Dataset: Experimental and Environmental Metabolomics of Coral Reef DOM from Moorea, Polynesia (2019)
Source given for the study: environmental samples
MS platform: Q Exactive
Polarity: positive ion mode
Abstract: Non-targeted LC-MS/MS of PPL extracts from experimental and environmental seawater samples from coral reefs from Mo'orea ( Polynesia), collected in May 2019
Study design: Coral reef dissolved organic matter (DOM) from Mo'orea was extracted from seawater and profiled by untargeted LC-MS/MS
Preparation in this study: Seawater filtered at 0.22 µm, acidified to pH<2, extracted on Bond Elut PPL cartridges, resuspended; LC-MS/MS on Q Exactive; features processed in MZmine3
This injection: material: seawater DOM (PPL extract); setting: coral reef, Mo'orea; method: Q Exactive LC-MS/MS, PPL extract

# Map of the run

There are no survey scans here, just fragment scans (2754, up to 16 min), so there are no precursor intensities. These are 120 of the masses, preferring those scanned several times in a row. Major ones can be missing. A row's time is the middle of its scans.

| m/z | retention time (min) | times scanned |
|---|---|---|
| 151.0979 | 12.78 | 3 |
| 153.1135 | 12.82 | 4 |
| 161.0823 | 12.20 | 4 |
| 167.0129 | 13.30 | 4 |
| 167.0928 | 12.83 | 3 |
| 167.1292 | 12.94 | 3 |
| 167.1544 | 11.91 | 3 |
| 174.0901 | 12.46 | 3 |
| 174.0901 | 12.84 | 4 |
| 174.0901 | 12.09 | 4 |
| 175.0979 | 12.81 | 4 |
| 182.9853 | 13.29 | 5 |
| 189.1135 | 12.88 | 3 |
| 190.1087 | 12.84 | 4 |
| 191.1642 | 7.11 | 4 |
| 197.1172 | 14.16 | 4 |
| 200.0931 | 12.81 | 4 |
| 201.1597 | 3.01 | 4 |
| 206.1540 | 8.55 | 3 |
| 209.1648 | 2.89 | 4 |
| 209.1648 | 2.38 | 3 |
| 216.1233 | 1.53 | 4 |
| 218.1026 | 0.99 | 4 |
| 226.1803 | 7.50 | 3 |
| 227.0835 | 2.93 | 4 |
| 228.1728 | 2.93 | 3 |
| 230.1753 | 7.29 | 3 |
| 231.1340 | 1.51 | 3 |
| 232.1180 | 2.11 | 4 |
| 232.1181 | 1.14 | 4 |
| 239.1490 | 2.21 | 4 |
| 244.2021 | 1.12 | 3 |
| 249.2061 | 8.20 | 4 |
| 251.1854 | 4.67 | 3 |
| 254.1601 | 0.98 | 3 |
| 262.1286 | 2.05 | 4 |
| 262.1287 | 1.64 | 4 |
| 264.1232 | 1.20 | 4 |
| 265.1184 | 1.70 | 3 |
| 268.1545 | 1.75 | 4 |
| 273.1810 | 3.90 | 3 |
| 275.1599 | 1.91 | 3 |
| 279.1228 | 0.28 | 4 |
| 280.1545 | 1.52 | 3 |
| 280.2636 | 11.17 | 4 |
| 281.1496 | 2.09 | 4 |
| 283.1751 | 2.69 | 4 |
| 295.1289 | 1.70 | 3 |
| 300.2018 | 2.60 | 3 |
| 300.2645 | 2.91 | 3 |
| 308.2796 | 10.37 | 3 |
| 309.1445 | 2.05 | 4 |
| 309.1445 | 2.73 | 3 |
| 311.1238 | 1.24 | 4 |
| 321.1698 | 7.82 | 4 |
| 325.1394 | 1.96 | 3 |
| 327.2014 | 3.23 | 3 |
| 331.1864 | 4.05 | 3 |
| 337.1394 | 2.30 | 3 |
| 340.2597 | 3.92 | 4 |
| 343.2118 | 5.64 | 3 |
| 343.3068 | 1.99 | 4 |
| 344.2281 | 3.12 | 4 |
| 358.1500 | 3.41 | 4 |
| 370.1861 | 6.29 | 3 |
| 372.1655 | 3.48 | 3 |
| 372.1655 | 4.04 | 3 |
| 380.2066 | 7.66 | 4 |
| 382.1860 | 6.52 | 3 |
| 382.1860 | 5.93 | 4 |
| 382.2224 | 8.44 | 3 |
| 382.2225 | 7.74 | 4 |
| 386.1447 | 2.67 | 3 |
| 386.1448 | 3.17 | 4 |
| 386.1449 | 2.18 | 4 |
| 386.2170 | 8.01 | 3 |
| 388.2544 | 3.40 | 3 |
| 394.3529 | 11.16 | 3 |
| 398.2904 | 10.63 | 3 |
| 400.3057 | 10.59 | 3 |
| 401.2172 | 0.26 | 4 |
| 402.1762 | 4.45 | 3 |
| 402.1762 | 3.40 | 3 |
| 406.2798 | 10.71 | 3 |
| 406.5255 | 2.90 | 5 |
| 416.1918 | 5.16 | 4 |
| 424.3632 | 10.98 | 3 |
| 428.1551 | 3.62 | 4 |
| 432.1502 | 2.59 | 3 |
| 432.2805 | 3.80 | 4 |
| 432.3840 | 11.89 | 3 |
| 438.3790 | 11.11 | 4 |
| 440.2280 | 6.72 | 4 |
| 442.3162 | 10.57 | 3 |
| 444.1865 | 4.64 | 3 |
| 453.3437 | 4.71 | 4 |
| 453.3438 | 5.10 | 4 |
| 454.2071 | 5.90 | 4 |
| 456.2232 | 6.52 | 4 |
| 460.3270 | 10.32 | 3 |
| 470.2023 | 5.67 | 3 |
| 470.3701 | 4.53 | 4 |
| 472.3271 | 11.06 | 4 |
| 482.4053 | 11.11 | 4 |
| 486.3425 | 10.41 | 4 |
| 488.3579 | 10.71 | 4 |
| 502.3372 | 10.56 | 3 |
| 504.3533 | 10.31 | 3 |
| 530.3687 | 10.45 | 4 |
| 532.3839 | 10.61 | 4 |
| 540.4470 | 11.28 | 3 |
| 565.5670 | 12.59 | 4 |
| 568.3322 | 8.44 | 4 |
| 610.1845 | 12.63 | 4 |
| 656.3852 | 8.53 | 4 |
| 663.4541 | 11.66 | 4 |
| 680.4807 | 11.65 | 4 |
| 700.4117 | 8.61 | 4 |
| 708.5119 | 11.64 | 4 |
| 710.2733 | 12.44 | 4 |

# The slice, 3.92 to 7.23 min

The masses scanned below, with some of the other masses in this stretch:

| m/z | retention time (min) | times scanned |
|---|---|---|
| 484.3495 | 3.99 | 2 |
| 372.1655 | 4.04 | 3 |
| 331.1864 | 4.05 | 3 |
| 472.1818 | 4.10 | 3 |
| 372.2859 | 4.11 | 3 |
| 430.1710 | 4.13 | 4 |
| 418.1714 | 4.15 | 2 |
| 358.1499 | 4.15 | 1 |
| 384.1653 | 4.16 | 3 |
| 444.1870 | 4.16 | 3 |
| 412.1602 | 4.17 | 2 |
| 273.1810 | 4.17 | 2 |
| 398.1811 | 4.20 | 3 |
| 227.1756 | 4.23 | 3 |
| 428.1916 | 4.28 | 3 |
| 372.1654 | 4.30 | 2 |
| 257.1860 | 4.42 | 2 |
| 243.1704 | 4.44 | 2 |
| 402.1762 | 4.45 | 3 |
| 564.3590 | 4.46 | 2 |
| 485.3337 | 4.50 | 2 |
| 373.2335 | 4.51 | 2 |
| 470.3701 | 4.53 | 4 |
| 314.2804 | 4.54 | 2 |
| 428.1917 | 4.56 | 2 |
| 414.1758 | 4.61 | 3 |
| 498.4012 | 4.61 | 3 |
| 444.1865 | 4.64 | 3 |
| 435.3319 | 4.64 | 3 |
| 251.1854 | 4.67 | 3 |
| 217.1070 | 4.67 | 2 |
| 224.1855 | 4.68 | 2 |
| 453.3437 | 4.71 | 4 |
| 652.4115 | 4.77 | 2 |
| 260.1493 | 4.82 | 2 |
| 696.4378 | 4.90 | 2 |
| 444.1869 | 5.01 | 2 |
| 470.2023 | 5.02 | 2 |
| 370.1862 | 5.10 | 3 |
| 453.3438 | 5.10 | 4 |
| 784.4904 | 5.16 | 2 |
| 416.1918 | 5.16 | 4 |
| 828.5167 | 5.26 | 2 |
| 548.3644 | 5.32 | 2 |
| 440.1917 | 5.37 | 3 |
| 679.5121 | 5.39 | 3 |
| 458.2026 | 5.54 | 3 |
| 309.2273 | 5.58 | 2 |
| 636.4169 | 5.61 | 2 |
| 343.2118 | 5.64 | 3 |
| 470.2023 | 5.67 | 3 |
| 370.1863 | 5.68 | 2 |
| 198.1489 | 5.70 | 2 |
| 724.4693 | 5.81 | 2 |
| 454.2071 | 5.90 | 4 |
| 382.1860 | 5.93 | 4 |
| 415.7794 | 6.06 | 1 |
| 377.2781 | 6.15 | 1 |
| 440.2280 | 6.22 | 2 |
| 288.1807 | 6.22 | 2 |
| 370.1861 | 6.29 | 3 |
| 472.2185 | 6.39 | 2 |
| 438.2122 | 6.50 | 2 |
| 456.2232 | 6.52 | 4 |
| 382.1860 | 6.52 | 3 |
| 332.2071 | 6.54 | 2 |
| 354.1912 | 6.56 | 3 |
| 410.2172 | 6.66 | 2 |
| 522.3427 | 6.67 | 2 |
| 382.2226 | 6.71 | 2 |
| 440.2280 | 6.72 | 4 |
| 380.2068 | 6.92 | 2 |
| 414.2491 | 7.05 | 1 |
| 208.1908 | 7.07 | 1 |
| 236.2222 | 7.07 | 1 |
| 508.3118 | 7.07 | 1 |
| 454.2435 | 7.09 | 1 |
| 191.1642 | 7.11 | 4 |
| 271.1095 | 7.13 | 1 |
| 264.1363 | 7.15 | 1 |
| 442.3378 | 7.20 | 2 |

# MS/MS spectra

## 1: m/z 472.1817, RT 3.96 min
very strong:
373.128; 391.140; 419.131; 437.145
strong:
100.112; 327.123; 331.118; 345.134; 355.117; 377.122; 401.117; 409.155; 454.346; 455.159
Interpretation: Assigned ions: 437.145 C21H25O10+, 391.140 C20H23O8+, 373.128 C20H21O7+. The ion is C21H30NO11+. Confidence 1.00.

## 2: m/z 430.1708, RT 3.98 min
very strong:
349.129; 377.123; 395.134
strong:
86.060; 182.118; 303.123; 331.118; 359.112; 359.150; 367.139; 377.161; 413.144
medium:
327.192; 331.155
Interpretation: Fragments: 395.134 C19H23O9+, 377.123 C19H21O8+, 367.139 C18H23O8+, 349.129 C18H21O7+, 331.118 C18H19O6+, 182.118 C10H16NO2+. The ion is C19H28NO10+. Confidence 1.00.

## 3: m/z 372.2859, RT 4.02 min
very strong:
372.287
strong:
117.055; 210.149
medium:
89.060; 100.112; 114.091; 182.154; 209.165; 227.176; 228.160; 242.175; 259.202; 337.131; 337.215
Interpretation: Assigned product ions: 259.202 C13H27N2O3+, 242.175 C13H24NO3+, 210.149 C12H20NO2+, 117.055 C5H9O3+, 114.091 C6H12NO+, 100.112 C6H14N+. Best ion formula, uncertain: C19H38N3O4+. Confidence 0.67.

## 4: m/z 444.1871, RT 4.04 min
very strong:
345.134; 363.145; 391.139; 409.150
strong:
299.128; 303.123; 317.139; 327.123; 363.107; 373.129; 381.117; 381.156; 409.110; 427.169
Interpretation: Assigned product ions: 409.150 C20H25O9+, 391.139 C20H23O8+, 373.129 C20H21O7+, 363.145 C19H23O7+, 363.107 C18H19O8+, 345.134 C19H21O6+. Ion C20H30NO10+, likely [M+NH4]+ of C20H26O10; structure open. Confidence 0.99.

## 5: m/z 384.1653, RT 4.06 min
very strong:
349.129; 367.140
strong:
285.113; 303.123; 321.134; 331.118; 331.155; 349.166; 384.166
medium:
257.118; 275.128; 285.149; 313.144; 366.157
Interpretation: Fragments: 367.140 C18H23O8+, 349.129 C18H21O7+, 331.118 C18H19O6+, 321.134 C17H21O6+, 303.123 C17H19O5+, 285.113 C17H17O4+. The ion is C18H26NO8+. Confidence 1.00.

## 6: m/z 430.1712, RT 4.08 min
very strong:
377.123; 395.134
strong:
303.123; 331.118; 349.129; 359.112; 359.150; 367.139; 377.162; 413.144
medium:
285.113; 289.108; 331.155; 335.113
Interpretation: Assigned product ions: 395.134 C19H23O9+, 377.123 C19H21O8+. Ion C19H28NO10+, likely [M+NH4]+ of C19H24O10; structure open. Confidence 0.99.

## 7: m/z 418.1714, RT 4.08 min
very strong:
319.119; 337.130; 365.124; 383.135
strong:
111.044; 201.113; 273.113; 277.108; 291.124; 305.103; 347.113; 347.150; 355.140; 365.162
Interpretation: Assigned product ions: 383.135 C18H23O9+, 365.124 C18H21O8+. Ion C18H28NO10+, likely [M+NH4]+ of C18H24O10; structure open. Confidence 0.93.

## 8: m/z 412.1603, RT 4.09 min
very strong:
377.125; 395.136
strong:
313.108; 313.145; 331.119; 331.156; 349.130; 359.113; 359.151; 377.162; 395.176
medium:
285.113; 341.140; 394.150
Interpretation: Assigned product ions: 377.125 C19H21O8+, 331.119 C18H19O6+. The ion is C19H26NO9+. Confidence 0.99.

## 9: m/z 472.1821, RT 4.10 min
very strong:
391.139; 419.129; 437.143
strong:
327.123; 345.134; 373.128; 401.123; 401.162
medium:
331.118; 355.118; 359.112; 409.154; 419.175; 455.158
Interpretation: Fragments: 437.143 C21H25O10+, 401.123 C21H21O8+, 391.139 C20H23O8+, 373.128 C20H21O7+, 345.134 C19H21O6+, 327.123 C19H19O5+. Ion C21H30NO11+, likely [M+NH4]+ of C21H26O11; structure open. Confidence 0.98.

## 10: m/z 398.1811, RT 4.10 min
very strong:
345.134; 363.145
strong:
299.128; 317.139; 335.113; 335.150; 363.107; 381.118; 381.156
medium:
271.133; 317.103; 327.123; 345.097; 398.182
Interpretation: Fragment formulas: 363.145 C19H23O7+, 345.134 C19H21O6+. Ion C19H28NO8+, likely [M+NH4]+ of C19H24O8; structure open. Confidence 0.99.

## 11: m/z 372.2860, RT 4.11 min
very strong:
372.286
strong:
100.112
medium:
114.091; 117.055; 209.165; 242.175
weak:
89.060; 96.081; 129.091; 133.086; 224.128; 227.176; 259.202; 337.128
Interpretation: Ion C19H38N3O4+, likely [M+H]+ of C19H37N3O4; structure open. Confidence 0.73.

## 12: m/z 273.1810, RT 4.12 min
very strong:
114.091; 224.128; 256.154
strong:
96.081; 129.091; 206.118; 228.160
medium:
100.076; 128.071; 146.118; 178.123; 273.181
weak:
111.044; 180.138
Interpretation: Assigned ions: 256.154 C13H22NO4+, 224.128 C12H18NO3+, 206.118 C12H16NO2+, 129.091 C7H13O2+, 114.091 C6H12NO+, 96.081 C6H10N+. Ion C13H25N2O4+, likely [M+H]+ of C13H24N2O4; structure open. Confidence 0.97. Class: Fatty Acyls.
Ranked candidates for C13H24N2O4 [M+H]+:
- COC(=O)CCCCCNC(=O)CCCCC(N)=O (in silico) (0.19)
- none of these (0.81)

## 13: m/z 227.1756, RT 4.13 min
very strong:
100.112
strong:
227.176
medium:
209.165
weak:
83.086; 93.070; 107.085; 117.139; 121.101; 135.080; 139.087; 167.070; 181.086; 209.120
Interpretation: Fragment formulas: 209.165 C12H21N2O+, 100.112 C6H14N+, 83.086 C6H11+. The ion is C12H23N2O2+. Confidence 1.00.

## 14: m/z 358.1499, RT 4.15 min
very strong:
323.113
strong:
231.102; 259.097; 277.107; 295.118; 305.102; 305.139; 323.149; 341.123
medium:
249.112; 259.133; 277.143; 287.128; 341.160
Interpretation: Fragment formulas: 341.123 C16H21O8+, 323.113 C16H19O7+, 305.102 C16H17O6+, 277.107 C15H17O5+. Ion C16H24NO8+, likely [M+NH4]+ of C16H20O8; structure open. Confidence 0.97.

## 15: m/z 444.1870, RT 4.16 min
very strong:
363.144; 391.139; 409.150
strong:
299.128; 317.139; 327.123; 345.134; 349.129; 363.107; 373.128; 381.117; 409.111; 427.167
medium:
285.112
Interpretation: Fragment formulas: 409.150 C20H25O9+, 391.139 C20H23O8+, 373.128 C20H21O7+, 363.144 C19H23O7+, 345.134 C19H21O6+, 327.123 C19H19O5+. Ion C20H30NO10+, likely [M+NH4]+ of C20H26O10; structure open. Confidence 0.97.

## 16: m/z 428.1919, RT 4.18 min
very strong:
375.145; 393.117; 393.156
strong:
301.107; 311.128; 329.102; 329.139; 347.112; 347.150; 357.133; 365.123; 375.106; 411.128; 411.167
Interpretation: Assigned ions: 393.156 C20H25O8+, 375.145 C20H23O7+, 347.150 C19H23O6+, 347.112 C18H19O7+. Ion C20H30NO9+, likely [M+NH4]+ of C20H26O9; structure open. Confidence 0.97.

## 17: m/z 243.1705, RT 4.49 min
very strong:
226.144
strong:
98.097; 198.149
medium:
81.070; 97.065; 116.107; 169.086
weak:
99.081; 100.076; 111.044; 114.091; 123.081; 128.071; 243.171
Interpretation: Peaks explained: 226.144 C12H20NO3+, 198.149 C11H20NO2+, 98.097 C6H12N+, 97.065 C6H9O+. Ion C12H23N2O3+, likely [M+H]+ of C12H22N2O3; structure open. Confidence 0.86.

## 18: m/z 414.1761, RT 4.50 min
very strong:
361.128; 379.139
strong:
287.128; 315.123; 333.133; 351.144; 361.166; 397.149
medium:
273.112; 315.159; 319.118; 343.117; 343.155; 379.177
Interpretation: Fragment formulas: 379.139 C19H23O8+, 361.128 C19H21O7+, 333.133 C18H21O6+. Ion C19H28NO9+, likely [M+NH4]+ of C19H24O9; structure open. Confidence 0.99.

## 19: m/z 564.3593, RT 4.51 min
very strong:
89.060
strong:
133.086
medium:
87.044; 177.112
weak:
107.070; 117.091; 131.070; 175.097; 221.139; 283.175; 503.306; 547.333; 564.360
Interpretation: Fragments: 177.112 C8H17O4+, 133.086 C6H13O3+, 89.060 C4H9O2+, 87.044 C4H7O2+. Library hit: dodecaethylene glycol; C24H50O13; [M+NH4]+; C(COCCOCCOCCOCCOCCOCCOCCOCCO)OCCOCCOCCO.

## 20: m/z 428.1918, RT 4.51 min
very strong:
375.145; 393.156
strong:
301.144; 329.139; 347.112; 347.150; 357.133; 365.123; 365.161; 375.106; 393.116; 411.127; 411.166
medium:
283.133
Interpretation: Fragment formulas: 393.156 C20H25O8+, 375.145 C20H23O7+. Ion C20H30NO9+, likely [M+NH4]+ of C20H26O9; structure open. Confidence 0.99.

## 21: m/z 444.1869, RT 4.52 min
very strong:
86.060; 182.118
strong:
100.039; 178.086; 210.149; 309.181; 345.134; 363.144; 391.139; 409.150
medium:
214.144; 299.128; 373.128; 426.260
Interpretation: Assigned product ions: 409.150 C20H25O9+, 182.118 C10H16NO2+. The ion is C20H30NO10+. Confidence 1.00.

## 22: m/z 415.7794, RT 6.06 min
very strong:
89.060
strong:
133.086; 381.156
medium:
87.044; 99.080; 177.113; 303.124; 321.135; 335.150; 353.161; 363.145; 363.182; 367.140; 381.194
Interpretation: Small ions: 133.086 C6H13O3+, 99.080 C6H11O+, 89.060 C4H9O2+, 87.044 C4H7O2+. Possible markers: 133.086 (polyethylene glycol unit), 89.060 (polyethylene glycol unit).

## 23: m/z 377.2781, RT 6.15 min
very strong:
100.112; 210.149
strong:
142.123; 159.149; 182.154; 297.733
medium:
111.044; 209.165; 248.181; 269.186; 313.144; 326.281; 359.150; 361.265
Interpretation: Small ions: 159.149 C8H19N2O+, 142.123 C8H16NO+, 111.044 C6H7O2+, 100.112 C6H14N+.

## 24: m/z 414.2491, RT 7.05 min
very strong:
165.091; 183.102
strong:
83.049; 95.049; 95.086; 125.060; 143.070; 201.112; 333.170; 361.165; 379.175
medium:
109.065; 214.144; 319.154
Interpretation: Assigned ions: 183.102 C10H15O3+, 165.091 C10H13O2+. Ion C21H36NO7+, likely [M+H]+ of C21H35NO7; structure open. Confidence 0.87.

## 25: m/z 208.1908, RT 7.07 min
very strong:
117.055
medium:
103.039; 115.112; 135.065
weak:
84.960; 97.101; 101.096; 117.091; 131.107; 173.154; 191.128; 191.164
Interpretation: Fragments: 191.164 C10H23O3+, 115.112 C7H15O+. Ion C10H26NO3+, likely [M+NH4]+ of C10H22O3; structure open. Some main peaks are unassigned, so the spectrum may be mixed.

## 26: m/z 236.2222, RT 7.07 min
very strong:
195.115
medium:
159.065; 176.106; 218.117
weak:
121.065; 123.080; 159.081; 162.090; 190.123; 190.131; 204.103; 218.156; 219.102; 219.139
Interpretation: Unknown.

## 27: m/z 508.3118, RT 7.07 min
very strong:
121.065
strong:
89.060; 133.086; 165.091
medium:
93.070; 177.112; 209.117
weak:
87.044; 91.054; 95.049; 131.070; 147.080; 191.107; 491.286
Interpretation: Fragment formulas: 121.065 C8H9O+, 89.060 C4H9O2+. Likely OCCOCCOCCOCCOCCOCCOCCOCCOCCOc1ccccc1 (C24H42O10, [M+NH4]+). Confidence 0.76. Class: Phenol ethers.
Ranked candidates for C24H42O10 [M+NH4]+:
- OCCOCCOCCOCCOCCOCCOCCOCCOCCOc1ccccc1 (0.76)
- none of these (0.24)

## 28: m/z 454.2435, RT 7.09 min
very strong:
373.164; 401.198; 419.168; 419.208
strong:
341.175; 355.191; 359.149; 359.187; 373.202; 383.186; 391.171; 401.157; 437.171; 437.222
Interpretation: Fragments: 419.208 C23H31O7+, 373.202 C22H29O5+, 373.164 C21H25O6+, 355.191 C22H27O4+. The ion is C23H36NO8+. Confidence 1.00.

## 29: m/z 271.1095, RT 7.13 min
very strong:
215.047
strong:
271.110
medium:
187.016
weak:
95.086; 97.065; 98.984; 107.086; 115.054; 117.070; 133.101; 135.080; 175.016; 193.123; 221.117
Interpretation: Peaks explained: 215.047 C9H12O4P+, 187.016 C7H8O4P+, 117.070 C9H9+. Ion C13H20O4P+, likely [M+H]+ of C13H19O4P; structure open. Confidence 0.87.

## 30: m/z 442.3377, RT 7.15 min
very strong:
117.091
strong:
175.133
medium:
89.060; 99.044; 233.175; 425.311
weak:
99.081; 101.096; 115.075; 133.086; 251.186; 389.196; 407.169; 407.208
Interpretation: Assigned ions: 175.133 C9H19O3+, 117.091 C6H13O2+, 99.044 C5H7O2+. Tentatively PPG (7), CC(O)COC(C)COC(C)COC(C)COC(C)COC(C)COC(C)CO or a related isomer (C21H44O8, [M+NH4]+). Confidence 0.57.
Ranked candidates for C21H44O8 [M+NH4]+:
- PPG (7), CC(O)COC(C)COC(C)COC(C)COC(C)COC(C)COC(C)CO (0.08)
- OCCCOCCCOCCCOCCCOCCCOCCCOCCCO (0.03)
- none of these (0.89)

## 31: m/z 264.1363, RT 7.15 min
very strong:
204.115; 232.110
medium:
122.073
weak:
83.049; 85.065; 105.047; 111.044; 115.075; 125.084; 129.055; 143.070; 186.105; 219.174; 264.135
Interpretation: Fragment formulas: 232.110 C11H19ClNO2+, 204.115 C10H19ClNO+. Best ion formula, uncertain: C12H23ClNO3+. Confidence 0.60.

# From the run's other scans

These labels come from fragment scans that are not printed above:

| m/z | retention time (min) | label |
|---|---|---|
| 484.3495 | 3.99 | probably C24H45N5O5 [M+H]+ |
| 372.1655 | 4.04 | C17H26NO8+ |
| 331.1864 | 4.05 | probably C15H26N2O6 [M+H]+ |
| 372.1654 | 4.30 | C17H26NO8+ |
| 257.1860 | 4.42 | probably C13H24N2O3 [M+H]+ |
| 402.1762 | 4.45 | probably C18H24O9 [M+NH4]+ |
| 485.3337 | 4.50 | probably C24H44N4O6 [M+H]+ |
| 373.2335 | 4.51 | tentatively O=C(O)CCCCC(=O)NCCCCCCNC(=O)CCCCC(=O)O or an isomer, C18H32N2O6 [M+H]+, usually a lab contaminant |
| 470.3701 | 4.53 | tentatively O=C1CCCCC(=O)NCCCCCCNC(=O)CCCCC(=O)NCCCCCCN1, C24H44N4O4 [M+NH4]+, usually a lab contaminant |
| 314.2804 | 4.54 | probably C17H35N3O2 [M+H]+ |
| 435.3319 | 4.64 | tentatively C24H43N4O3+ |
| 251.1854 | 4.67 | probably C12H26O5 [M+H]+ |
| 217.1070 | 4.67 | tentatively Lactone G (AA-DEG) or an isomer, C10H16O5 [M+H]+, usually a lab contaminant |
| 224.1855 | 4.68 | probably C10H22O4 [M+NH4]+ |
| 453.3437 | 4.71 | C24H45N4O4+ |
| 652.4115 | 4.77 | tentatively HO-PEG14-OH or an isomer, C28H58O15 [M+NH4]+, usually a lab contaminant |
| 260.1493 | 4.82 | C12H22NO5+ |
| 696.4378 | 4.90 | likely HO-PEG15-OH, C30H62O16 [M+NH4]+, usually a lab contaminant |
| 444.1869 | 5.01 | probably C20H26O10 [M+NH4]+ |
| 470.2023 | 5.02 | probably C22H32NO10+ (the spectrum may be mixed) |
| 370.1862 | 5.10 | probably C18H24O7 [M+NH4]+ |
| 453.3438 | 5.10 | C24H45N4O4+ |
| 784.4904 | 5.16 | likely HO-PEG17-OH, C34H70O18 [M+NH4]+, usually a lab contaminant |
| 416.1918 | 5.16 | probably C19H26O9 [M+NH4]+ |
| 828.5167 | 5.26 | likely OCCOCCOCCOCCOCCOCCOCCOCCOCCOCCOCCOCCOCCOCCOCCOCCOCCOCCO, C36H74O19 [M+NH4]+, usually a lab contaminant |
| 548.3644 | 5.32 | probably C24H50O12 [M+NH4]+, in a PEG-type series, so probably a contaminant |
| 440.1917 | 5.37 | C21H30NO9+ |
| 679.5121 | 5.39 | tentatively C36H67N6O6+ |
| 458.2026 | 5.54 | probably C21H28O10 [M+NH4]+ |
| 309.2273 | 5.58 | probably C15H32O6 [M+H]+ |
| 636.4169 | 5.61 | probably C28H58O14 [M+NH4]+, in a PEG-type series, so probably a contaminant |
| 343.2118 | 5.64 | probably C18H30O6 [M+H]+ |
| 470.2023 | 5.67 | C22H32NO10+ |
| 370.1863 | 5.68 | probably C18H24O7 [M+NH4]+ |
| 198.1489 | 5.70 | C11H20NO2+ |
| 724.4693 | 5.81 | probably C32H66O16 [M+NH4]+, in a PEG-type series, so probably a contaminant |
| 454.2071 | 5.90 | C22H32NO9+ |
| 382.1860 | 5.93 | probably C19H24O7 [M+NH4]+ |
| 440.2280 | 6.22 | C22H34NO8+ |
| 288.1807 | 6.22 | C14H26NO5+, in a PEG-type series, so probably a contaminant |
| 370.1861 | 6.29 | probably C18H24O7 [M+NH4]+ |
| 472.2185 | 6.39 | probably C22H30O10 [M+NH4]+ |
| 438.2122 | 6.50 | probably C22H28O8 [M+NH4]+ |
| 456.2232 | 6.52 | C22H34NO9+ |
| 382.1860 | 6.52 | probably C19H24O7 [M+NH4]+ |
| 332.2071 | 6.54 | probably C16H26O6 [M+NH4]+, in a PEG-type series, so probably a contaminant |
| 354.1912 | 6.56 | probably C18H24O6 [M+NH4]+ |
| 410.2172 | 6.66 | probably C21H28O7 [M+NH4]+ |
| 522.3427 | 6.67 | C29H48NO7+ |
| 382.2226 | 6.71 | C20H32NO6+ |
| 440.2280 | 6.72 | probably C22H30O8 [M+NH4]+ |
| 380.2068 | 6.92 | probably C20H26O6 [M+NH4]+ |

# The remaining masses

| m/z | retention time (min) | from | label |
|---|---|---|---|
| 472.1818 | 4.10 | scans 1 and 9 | probably C21H26O11 [M+NH4]+ |
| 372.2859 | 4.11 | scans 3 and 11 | probably C19H37N3O4 [M+H]+ |
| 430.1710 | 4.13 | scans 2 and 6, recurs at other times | probably C19H24O10 [M+NH4]+ (perhaps background, or a peak's tail) |
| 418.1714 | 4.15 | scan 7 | probably C18H24O10 [M+NH4]+ |
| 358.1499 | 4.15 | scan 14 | probably C16H20O8 [M+NH4]+ |
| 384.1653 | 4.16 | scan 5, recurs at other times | C18H26NO8+ (perhaps background, or a peak's tail) |
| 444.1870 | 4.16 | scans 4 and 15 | probably C20H26O10 [M+NH4]+ |
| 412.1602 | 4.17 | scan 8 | C19H26NO9+ |
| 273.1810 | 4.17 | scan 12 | probably C13H24N2O4 [M+H]+ |
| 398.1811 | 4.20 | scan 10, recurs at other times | probably C19H24O8 [M+NH4]+ (perhaps background, or a peak's tail) |
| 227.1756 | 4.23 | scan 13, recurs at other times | C12H23N2O2+ (perhaps background, or a peak's tail) |
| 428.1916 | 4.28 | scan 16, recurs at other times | probably C20H26O9 [M+NH4]+ (perhaps background, or a peak's tail) |
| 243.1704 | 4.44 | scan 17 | probably C12H22N2O3 [M+H]+ |
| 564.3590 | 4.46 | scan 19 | putatively dodecaethylene glycol, C24H50O13 [M+NH4]+, usually a lab contaminant |
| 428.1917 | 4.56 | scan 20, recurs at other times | probably C20H26O9 [M+NH4]+ (perhaps background, or a peak's tail) |
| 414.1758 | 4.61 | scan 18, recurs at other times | probably C19H24O9 [M+NH4]+ (perhaps background, or a peak's tail) |
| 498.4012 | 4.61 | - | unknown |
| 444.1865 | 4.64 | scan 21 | C20H30NO10+ |
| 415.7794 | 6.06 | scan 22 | unknown |
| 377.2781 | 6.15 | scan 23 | unknown |
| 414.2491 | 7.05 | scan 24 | probably C21H35NO7 [M+H]+ |
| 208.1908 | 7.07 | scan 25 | probably C10H22O3 [M+NH4]+ (the spectrum may be mixed) |
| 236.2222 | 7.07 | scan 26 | unknown |
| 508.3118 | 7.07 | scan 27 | likely OCCOCCOCCOCCOCCOCCOCCOCCOCCOc1ccccc1, C24H42O10 [M+NH4]+, usually a lab contaminant |
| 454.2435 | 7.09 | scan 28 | C23H36NO8+ |
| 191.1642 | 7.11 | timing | probably [M+H]+ of the molecule that gives 208.1908 (C10H22O3) |
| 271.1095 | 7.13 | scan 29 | probably C13H19O4P [M+H]+ |
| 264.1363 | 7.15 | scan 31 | tentatively C12H23ClNO3+ |
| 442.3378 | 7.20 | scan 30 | tentatively PPG (7) or an isomer, C21H44O8 [M+NH4]+, usually a lab contaminant |

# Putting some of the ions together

- At 7.07 min, 2 masses probably come from one molecule, C10H22O3: 208.1908 [M+NH4]+ and 191.1642 [M+H]+.